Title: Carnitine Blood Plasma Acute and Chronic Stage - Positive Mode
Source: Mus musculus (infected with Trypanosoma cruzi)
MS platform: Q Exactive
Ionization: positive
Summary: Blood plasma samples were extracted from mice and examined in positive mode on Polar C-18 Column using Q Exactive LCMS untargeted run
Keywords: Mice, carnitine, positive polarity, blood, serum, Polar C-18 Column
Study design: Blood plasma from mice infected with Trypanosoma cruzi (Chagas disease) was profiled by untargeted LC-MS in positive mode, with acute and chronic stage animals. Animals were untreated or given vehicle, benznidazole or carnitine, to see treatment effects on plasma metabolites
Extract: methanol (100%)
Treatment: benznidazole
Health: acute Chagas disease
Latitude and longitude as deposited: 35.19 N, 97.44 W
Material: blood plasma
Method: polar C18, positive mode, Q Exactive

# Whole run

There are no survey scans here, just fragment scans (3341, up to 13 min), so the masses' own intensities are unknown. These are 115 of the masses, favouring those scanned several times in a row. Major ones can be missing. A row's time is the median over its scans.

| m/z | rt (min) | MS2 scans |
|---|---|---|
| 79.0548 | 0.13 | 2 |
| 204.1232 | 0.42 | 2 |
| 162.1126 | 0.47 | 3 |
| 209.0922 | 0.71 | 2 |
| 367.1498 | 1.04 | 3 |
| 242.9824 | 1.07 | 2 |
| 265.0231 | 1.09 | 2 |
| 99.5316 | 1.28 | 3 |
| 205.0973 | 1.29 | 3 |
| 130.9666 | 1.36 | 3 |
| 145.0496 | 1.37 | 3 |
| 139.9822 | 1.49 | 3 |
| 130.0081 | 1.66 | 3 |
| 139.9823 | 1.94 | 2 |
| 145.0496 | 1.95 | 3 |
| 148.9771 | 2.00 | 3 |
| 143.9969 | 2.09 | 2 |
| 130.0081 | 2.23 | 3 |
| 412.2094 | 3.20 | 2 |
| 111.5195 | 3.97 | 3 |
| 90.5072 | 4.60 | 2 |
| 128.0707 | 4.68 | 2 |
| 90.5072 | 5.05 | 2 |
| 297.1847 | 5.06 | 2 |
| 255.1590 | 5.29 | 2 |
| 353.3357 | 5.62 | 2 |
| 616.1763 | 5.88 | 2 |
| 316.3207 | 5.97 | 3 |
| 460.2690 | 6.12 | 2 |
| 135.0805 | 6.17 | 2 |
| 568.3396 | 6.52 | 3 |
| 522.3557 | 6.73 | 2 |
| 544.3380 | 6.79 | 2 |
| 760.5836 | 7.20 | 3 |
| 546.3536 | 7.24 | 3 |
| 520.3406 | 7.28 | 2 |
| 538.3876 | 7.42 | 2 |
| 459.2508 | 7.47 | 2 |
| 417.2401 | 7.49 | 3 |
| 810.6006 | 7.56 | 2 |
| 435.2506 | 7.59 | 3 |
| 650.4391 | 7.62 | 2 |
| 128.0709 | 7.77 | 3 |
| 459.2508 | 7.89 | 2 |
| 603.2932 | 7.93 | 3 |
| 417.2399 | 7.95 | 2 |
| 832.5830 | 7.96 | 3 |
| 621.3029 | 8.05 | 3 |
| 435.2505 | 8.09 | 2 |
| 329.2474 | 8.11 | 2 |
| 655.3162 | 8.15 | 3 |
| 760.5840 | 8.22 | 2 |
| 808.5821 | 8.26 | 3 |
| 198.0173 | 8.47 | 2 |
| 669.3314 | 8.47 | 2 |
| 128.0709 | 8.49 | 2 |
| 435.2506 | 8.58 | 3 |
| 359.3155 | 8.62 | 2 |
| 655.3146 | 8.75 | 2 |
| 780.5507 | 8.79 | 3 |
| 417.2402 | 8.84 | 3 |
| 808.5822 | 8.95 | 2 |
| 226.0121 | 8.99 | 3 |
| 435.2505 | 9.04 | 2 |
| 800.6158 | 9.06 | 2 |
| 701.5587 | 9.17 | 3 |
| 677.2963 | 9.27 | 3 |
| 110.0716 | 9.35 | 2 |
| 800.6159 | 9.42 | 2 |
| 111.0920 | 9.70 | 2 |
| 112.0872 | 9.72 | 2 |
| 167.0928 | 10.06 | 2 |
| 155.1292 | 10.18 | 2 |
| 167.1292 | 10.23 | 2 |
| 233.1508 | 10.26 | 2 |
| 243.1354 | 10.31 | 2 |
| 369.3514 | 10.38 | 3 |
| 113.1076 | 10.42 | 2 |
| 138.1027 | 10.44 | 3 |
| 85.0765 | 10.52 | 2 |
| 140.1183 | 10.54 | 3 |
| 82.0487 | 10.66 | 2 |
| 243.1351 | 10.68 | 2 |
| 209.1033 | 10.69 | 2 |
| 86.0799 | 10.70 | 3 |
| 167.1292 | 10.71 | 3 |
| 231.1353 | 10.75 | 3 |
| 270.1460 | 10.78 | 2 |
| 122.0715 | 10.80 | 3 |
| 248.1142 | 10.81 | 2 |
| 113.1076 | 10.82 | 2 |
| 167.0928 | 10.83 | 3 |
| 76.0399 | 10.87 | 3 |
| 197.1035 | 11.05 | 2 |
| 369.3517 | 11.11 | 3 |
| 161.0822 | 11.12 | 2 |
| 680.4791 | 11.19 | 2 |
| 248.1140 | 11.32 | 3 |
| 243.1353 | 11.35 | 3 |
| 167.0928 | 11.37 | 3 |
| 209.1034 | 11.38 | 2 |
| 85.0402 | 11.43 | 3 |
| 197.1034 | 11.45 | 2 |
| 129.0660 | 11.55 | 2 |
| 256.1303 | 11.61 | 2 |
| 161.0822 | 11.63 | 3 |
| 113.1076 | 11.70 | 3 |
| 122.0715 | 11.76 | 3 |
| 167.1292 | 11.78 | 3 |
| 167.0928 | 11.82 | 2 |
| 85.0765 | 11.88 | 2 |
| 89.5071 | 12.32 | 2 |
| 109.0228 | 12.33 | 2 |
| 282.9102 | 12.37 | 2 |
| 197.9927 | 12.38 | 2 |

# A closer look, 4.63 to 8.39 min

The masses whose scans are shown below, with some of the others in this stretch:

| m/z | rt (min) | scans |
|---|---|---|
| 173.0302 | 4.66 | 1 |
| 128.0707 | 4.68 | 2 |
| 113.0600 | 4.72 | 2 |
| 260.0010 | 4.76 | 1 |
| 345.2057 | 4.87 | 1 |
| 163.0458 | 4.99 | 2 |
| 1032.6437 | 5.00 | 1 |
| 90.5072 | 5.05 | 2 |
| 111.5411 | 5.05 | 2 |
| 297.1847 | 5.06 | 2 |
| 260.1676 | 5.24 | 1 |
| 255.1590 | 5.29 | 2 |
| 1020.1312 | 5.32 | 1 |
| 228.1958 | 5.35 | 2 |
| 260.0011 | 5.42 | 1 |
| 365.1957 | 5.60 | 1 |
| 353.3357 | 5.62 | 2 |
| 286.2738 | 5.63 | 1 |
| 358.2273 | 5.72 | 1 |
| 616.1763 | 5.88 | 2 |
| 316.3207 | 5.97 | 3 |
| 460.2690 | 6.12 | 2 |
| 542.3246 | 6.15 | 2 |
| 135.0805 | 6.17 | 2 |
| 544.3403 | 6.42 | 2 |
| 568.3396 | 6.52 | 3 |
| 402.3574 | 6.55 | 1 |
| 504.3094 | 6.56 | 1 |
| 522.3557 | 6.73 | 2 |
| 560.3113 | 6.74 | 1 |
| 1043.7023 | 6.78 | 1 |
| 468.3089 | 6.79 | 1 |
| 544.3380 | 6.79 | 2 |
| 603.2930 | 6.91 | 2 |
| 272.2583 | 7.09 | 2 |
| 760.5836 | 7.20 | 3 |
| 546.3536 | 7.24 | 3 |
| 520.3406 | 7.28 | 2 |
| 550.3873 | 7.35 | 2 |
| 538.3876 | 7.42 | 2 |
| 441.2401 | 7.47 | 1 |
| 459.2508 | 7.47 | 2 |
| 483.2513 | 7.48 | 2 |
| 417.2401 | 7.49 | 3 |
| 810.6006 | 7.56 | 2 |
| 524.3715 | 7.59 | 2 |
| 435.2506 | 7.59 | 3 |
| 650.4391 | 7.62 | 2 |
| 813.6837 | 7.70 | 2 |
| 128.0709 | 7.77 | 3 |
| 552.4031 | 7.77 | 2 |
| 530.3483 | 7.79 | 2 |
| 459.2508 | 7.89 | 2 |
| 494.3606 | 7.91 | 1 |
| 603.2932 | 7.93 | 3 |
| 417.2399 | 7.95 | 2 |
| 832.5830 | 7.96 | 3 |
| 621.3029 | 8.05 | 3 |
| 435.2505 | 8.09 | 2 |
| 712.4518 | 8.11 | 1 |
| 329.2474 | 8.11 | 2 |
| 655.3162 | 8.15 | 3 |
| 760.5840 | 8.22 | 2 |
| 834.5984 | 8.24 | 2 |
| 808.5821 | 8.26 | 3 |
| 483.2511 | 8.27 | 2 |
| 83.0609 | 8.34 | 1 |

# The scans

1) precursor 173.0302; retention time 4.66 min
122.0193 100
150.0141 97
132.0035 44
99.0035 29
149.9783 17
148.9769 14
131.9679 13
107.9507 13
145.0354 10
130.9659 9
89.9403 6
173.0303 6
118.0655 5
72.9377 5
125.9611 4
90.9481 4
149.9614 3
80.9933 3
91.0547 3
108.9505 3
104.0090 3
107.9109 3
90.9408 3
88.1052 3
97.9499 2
Neutral losses: CO to 145.0354.

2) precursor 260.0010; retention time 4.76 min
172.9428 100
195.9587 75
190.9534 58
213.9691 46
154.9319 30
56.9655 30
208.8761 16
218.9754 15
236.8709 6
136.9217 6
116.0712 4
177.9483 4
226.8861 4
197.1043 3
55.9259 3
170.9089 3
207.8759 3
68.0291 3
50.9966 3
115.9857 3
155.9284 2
Reads as inorganic or metal-containing ion. (p = 0.80)

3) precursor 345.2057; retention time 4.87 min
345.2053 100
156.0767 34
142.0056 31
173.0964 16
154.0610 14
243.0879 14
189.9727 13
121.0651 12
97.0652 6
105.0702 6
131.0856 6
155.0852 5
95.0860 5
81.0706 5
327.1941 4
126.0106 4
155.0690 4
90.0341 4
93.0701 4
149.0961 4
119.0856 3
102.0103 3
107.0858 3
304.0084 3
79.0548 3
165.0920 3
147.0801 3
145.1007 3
Likely formula C21H28O4 ([M+H]+, ion C21H29O4+). (p = 0.71).
Fragment ions: 345.2053: C21H29O4+ (precursor) | 173.0964: C12H13O+ | 165.0920: C10H13O2+ | 155.0852: C12H11+ | 149.0961: C10H13O+ | 147.0801: C10H11O+ | 145.1007: C11H13+ | 131.0856: C10H11+ | 121.0651: C8H9O+ | 119.0856: C9H11+ | 107.0858: C8H11+ | 105.0702: C8H9+ | 97.0652: C6H9O+ | 95.0860: C7H11+ | 93.0701: C7H9+ | 81.0706: C6H9+ | 79.0548: C6H7+
Candidates, with the chance of each: 21-hydroxypregn-4-ene-3,11,20-trione, CC12CCC(=O)C=C1CCC1C2C(=O)CC2(C)C(C(=O)CO)CCC12 as [M+H]+, p=0.30 | Hydrocortisone, CC12CCC(=O)C=C1CCC1C2C(O)CC2(C)C1CCC2(O)C(=O)CO as [M+H-H2O]+, p=0.10 | 21-Deoxycortisone, CC(=O)C1(O)CCC2C3CCC4=CC(=O)CCC4(C)C3C(=O)CC21C as [M+H]+, p=0.04 | CC12C(=CC(=O)CC1O)CCC1C2=CCC2(C)C(C(=O)CO)CCC12 as [M+H]+, p=0.04 | something else, p=0.52

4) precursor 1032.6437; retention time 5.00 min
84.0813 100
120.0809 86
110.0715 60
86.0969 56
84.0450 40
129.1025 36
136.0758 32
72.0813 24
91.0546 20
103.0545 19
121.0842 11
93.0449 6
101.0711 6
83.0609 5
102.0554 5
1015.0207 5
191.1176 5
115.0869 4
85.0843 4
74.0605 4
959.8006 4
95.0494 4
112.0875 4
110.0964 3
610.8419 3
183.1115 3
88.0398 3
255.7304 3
By mass alone: 129.1025 C6H13N2O+, 120.0809 C8H10N+, 110.0715 C5H8N3+, 103.0545 C8H7+, 102.0554 C4H8NO2+, 101.0711 C4H9N2O+, 93.0449 C5H5N2+, 91.0546 C7H7+, 86.0969 C5H12N+, 84.0813 C5H10N+, 84.0450 C4H6NO+, 83.0609 C4H7N2+, 72.0813 C4H10N+. Possible markers: 120.0809 (phenylalanine immonium), 110.0715 (histidine immonium), 91.0546 (benzyl or tropylium).

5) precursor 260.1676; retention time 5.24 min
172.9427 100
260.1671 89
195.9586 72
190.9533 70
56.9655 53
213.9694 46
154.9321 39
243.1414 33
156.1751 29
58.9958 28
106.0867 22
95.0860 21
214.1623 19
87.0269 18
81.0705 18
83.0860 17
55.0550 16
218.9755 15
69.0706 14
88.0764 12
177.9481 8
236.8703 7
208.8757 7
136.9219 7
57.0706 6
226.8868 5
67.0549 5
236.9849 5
Neutral losses: NH3 to 243.1414, CH2O2 to 214.1623. By mass alone: 156.1751 C10H22N+, 106.0867 C4H12NO2+, 95.0860 C7H11+, 88.0764 C4H10NO+, 83.0860 C6H11+, 81.0705 C6H9+, 69.0706 C5H9+, 67.0549 C5H7+, 57.0706 C4H9+, 55.0550 C4H7+.

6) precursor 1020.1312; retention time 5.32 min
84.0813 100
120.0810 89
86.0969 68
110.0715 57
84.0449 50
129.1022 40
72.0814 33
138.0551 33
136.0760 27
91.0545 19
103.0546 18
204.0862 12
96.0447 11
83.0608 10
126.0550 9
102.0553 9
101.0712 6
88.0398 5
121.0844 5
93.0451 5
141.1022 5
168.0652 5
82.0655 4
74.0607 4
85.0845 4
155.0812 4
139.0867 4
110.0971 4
By mass alone: 138.0551 C7H8NO2+, 136.0760 C8H10NO+, 120.0810 C8H10N+, 110.0715 C5H8N3+, 103.0546 C8H7+, 102.0553 C4H8NO2+, 101.0712 C4H9N2O+, 96.0447 C5H6NO+, 93.0451 C5H5N2+, 91.0545 C7H7+, 88.0398 C3H6NO2+, 86.0969 C5H12N+, 84.0813 C5H10N+, 84.0449 C4H6NO+, 83.0608 C4H7N2+, 72.0814 C4H10N+. Possible markers: 136.0760 (tyrosine immonium), 120.0810 (phenylalanine immonium), 110.0715 (histidine immonium).

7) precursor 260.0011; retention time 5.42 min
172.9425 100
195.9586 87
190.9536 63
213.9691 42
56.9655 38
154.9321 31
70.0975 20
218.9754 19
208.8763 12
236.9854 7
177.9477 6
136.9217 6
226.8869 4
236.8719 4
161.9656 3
Reads as inorganic or metal-containing ion. (p = 0.80)

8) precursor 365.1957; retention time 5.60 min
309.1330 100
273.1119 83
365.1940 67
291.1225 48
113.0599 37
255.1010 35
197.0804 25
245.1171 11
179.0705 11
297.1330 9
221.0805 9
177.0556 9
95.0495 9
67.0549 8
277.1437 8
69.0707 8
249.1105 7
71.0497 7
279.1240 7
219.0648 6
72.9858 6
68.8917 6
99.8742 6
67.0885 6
Neutral losses: C4H8 to 309.1330. By mass alone: 113.0599 C6H9O2+, 95.0495 C6H7O+, 71.0497 C4H7O+, 69.0707 C5H9+, 67.0549 C5H7+.

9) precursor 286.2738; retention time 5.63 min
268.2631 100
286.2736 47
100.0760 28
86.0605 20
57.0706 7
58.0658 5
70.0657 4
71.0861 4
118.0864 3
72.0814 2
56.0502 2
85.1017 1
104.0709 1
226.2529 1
Likely formula C17H35NO2 ([M+H]+, ion C17H36NO2+).

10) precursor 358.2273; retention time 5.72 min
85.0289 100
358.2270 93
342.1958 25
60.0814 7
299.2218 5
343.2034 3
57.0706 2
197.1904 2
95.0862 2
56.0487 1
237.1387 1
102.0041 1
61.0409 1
Ion formula C24H28N3+; adduct and structure open. A better scan would help confirm this.

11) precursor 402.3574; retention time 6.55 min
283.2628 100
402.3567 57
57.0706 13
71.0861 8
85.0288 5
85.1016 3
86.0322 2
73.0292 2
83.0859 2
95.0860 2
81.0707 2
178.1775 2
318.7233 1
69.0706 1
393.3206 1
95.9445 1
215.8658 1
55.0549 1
Ion formula C23H48NO4+; adduct and structure open.

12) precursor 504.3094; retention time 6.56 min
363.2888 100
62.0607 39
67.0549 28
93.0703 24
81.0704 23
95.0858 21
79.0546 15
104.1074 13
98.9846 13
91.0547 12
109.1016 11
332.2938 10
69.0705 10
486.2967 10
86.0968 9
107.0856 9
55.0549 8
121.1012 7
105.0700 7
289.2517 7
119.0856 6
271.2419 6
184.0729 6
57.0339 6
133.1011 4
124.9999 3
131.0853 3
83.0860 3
Ion formula C25H47NO7P+; adduct and structure open. (p = 1.00).
Fragment ions: 271.2419: C20H31+ | 184.0729: C5H15NO4P+ | 121.1012: C9H13+ | 119.0856: C9H11+ | 109.1016: C8H13+ | 107.0856: C8H11+ | 105.0700: C8H9+ | 104.1074: C5H14NO+ | 98.9846: H4O4P+ | 95.0858: C7H11+ | 93.0703: C7H9+ | 91.0547: C7H7+ | 86.0968: C5H12N+ | 81.0704: C6H9+ | 79.0546: C6H7+ | 69.0705: C5H9+ | 67.0549: C5H7+ | 62.0607: C2H8NO+ | 57.0339: C3H5O+ | 55.0549: C4H7+

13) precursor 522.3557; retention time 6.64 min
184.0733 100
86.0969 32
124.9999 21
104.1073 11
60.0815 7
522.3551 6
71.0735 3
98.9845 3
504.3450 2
lysophosphatidylcholine; LPC 18:1; C26H52NO7P; [M+H]+.
Fragment ions: 522.3551: C26H53NO7P+ (precursor) | 184.0733: C5H15NO4P+ | 124.9999: C2H6O4P+ | 104.1073: C5H14NO+ | 86.0969: C5H12N+ | 60.0815: C3H10N+

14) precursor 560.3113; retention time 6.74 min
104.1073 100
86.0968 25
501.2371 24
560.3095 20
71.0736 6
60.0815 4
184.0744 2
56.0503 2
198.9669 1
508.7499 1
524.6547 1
Appears at about the same time as scan 13, and together they fit one molecule, C26H52NO7P, as [M+H]+ there and [M+K]+ here. Probably LPC 18:1, C26H52NO7P, as [M+K]+. (p = 0.89).
Fragment ions: 560.3095: C26H52KNO7P+ (precursor) | 104.1073: C5H14NO+ | 86.0968: C5H12N+ | 60.0815: C3H10N+

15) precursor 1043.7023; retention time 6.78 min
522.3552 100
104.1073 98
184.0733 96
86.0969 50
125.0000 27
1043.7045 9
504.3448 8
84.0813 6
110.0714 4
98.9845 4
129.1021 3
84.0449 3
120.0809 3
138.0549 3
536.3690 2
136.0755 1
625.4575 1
Appears at about the same time as scan 13, and the two masses fit one molecule, C26H52NO7P, as [M+H]+ there and [2M+H]+ here. That would make the ion C52H105N2O14P2+.
Fragment ions: 1043.7045: C52H105N2O14P2+ (precursor) | 504.3448: C26H51NO6P+ | 184.0733: C5H15NO4P+ | 125.0000: C2H6O4P+ | 104.1073: C5H14NO+ | 86.0969: C5H12N+ | 84.0813: C5H10N+

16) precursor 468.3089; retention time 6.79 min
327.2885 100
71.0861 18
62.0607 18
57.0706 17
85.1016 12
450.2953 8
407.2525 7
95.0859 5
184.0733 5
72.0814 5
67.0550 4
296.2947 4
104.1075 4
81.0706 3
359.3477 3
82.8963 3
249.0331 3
Ion formula C22H47NO7P+; adduct and structure open.

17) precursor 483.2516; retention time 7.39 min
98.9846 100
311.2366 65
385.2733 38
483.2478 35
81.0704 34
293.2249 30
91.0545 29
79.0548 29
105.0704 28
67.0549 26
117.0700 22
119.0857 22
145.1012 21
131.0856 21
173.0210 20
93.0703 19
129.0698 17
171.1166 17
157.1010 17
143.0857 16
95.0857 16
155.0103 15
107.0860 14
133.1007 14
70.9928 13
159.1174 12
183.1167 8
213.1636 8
Probably LPA 22:6, C25H39O7P, as [M+H]+. (p = 0.87).
Fragment ions: 483.2478: C25H40O7P+ (precursor) | 385.2733: C25H37O3+ | 293.2249: C15H34O3P+ | 213.1636: C16H21+ | 183.1167: C14H15+ | 173.0210: C3H10O6P+ | 171.1166: C13H15+ | 159.1174: C12H15+ | 157.1010: C12H13+ | 155.0103: C3H8O5P+ | 145.1012: C11H13+ | 143.0857: C11H11+ | 133.1007: C10H13+ | 131.0856: C10H11+ | 129.0698: C10H9+ | 119.0857: C9H11+ | 117.0700: C9H9+ | 107.0860: C8H11+ | 105.0704: C8H9+ | 98.9846: H4O4P+ | 95.0857: C7H11+ | 93.0703: C7H9+ | 91.0545: C7H7+ | 81.0704: C6H9+ | 79.0548: C6H7+ | 67.0549: C5H7+

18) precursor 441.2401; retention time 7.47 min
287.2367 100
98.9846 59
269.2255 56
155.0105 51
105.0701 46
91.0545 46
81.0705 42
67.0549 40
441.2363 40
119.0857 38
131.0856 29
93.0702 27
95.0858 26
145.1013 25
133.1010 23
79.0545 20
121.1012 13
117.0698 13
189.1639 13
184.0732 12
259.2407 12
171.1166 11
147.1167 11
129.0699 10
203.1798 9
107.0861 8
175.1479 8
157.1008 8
Ion formula probably C23H38O6P+. This ion alone may not settle the call. (p = 0.58).
Fragment ions: 441.2363: C23H38O6P+ (precursor) | 287.2367: C20H31O+ | 203.1798: C15H23+ | 189.1639: C14H21+ | 175.1479: C13H19+ | 171.1166: C13H15+ | 157.1008: C12H13+ | 155.0105: C3H8O5P+ | 147.1167: C11H15+ | 145.1013: C11H13+ | 133.1010: C10H13+ | 131.0856: C10H11+ | 129.0699: C10H9+ | 121.1012: C9H13+ | 119.0857: C9H11+ | 117.0698: C9H9+ | 107.0861: C8H11+ | 105.0701: C8H9+ | 98.9846: H4O4P+ | 95.0858: C7H11+ | 93.0702: C7H9+ | 91.0545: C7H7+ | 81.0705: C6H9+ | 79.0545: C6H7+ | 67.0549: C5H7+

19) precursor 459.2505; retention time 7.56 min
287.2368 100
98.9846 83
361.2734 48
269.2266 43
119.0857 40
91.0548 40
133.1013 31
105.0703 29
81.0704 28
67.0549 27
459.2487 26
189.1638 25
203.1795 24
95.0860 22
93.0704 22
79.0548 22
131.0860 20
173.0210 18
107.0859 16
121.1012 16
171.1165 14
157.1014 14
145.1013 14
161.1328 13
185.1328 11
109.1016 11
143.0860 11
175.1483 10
A weak lead: LPA 20:4, C23H39O7P, [M+H]+. (p = 0.65).
Fragment ions: 459.2487: C23H40O7P+ (precursor) | 361.2734: C23H37O3+ | 287.2368: C20H31O+ | 269.2266: C20H29+ | 203.1795: C15H23+ | 189.1638: C14H21+ | 185.1328: C14H17+ | 175.1483: C13H19+ | 173.0210: C3H10O6P+ | 171.1165: C13H15+ | 161.1328: C12H17+ | 157.1014: C12H13+ | 145.1013: C11H13+ | 143.0860: C11H11+ | 133.1013: C10H13+ | 131.0860: C10H11+ | 121.1012: C9H13+ | 119.0857: C9H11+ | 109.1016: C8H13+ | 107.0859: C8H11+ | 105.0703: C8H9+ | 98.9846: H4O4P+ | 95.0860: C7H11+ | 93.0704: C7H9+ | 91.0548: C7H7+ | 81.0704: C6H9+ | 79.0548: C6H7+ | 67.0549: C5H7+

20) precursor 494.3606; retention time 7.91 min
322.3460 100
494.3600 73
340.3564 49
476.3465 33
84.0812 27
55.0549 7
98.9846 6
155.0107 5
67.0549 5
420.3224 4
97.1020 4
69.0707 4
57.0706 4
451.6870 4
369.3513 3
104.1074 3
By mass alone: 84.0812 C5H10N+, 67.0549 C5H7+, 55.0549 C4H7+. Possible markers: 84.0812 (lysine or pipecolate immonium).

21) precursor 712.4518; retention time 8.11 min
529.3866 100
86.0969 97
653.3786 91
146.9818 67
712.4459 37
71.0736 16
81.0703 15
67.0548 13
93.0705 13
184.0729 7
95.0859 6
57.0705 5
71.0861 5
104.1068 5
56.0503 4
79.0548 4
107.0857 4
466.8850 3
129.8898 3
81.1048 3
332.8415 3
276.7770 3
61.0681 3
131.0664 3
A weak lead: PC 28:2;O, C36H68NO9P, [M+Na]+. (p = 0.54).
Fragment ions: 653.3786: C33H59NaO9P+ | 146.9818: C2H5NaO4P+ | 104.1068: C5H14NO+ | 95.0859: C7H11+ | 93.0705: C7H9+ | 86.0969: C5H12N+ | 81.0703: C6H9+ | 71.0861: C5H11+ | 67.0548: C5H7+ | 57.0705: C4H9+ | 56.0503: C3H6N+

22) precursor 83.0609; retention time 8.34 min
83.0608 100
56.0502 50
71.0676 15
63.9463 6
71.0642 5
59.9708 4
Neutral losses: HCN to 56.0502. By mass alone: 56.0502 C3H6N+.

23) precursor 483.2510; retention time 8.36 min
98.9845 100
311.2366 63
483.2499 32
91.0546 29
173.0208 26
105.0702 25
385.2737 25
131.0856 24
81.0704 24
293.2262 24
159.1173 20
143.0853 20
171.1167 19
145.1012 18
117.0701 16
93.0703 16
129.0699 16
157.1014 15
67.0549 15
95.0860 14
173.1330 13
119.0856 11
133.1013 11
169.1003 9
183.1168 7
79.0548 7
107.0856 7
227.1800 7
Probably LPA 22:6, C25H39O7P, as [M+H]+. (p = 0.87).
Fragment ions: 483.2499: C25H40O7P+ (precursor) | 385.2737: C25H37O3+ | 227.1800: C17H23+ | 183.1168: C14H15+ | 173.1330: C13H17+ | 173.0208: C3H10O6P+ | 171.1167: C13H15+ | 169.1003: C6H18O3P+ | 159.1173: C12H15+ | 157.1014: C12H13+ | 145.1012: C11H13+ | 143.0853: C11H11+ | 133.1013: C10H13+ | 131.0856: C10H11+ | 129.0699: C10H9+ | 119.0856: C9H11+ | 117.0701: C9H9+ | 107.0856: C8H11+ | 105.0702: C8H9+ | 98.9845: H4O4P+ | 95.0860: C7H11+ | 93.0703: C7H9+ | 91.0546: C7H7+ | 81.0704: C6H9+ | 79.0548: C6H7+ | 67.0549: C5H7+

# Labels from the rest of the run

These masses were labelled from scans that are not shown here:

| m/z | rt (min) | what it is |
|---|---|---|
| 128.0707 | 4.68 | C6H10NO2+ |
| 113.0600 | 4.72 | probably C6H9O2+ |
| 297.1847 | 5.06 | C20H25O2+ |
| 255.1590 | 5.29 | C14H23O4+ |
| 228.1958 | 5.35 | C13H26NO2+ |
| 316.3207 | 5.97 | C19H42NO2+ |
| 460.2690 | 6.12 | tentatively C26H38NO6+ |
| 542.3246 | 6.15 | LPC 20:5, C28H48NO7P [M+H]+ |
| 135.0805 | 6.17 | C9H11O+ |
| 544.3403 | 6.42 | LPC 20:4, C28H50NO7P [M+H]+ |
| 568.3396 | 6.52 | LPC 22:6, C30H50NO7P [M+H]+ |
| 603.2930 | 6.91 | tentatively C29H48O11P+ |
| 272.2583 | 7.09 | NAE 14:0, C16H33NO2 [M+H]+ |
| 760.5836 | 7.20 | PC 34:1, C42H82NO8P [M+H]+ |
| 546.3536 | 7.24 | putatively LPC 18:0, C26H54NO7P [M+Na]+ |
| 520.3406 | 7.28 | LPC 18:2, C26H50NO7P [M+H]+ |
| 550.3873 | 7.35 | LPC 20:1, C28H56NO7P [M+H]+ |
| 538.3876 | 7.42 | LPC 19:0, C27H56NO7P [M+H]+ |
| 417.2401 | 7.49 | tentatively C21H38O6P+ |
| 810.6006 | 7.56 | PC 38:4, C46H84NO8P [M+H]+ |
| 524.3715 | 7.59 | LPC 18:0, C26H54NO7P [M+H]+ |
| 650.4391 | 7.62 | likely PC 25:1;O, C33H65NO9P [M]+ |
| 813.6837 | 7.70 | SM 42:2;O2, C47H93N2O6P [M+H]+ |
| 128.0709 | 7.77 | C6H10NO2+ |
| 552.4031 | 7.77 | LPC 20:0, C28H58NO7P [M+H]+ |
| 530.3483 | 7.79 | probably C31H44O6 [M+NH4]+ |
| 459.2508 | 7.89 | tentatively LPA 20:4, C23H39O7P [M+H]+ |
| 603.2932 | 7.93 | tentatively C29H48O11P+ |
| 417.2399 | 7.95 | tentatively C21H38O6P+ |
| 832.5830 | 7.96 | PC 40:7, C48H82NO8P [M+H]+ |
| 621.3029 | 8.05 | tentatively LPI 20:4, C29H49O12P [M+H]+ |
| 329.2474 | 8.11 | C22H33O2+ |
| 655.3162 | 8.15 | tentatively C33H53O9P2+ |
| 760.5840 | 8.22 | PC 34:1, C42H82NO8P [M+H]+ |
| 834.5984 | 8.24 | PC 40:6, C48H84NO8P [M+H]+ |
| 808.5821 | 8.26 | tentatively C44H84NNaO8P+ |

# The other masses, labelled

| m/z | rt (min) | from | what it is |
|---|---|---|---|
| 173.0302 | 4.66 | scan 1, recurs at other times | unassigned (perhaps background, or a peak's tail) |
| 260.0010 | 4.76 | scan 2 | probably an inorganic or metal-containing ion |
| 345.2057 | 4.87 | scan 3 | probably C21H28O4 [M+H]+ |
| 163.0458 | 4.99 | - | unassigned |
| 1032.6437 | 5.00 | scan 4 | unassigned |
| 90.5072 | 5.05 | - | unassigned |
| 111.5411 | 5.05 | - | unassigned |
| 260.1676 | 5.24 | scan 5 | unassigned |
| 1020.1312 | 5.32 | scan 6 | unassigned |
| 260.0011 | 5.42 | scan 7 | probably an inorganic or metal-containing ion |
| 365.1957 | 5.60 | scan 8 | unassigned |
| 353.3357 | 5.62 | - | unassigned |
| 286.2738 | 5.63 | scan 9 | probably C17H35NO2 [M+H]+ |
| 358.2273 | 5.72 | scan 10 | probably C24H28N3+ |
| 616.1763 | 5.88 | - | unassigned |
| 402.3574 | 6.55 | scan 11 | probably C23H48NO4+ |
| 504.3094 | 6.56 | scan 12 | C25H47NO7P+ |
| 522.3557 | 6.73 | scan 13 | LPC 18:1, C26H52NO7P [M+H]+ |
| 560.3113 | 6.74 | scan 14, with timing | probably [M+K]+ of the molecule that gives 522.3557 (LPC 18:1) |
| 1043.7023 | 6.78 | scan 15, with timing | probably [2M+H]+ of the molecule that gives 522.3557 (LPC 18:1) |
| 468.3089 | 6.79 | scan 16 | probably C22H47NO7P+ |
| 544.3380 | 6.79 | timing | probably [M+Na]+ of the molecule that gives 522.3557 (LPC 18:1) |
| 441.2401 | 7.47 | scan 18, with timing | probably [M+H-H2O]+ of the molecule that gives 459.2508 (tentatively LPA 20:4) |
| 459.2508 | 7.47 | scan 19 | tentatively LPA 20:4, C23H39O7P [M+H]+ |
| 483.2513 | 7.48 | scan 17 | likely LPA 22:6, C25H39O7P [M+H]+ |
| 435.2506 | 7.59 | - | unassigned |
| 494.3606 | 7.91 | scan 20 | unassigned |
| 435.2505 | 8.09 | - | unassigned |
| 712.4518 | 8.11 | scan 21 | tentatively PC 28:2;O, C36H68NO9P [M+Na]+ |
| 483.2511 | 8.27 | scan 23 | likely LPA 22:6, C25H39O7P [M+H]+ |
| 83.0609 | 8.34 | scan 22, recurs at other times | unassigned (perhaps background, or a peak's tail) |

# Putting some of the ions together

- At 6.73 min, 4 masses probably come from one molecule, LPC 18:1 (C26H52NO7P): 522.3557 [M+H]+, 544.3380 [M+Na]+, 560.3113 [M+K]+ and 1043.7023 [2M+H]+.
- At 7.47 min, 2 masses probably come from one molecule, tentatively LPA 20:4 (C23H39O7P): 459.2508 [M+H]+ and 441.2401 [M+H-H2O]+.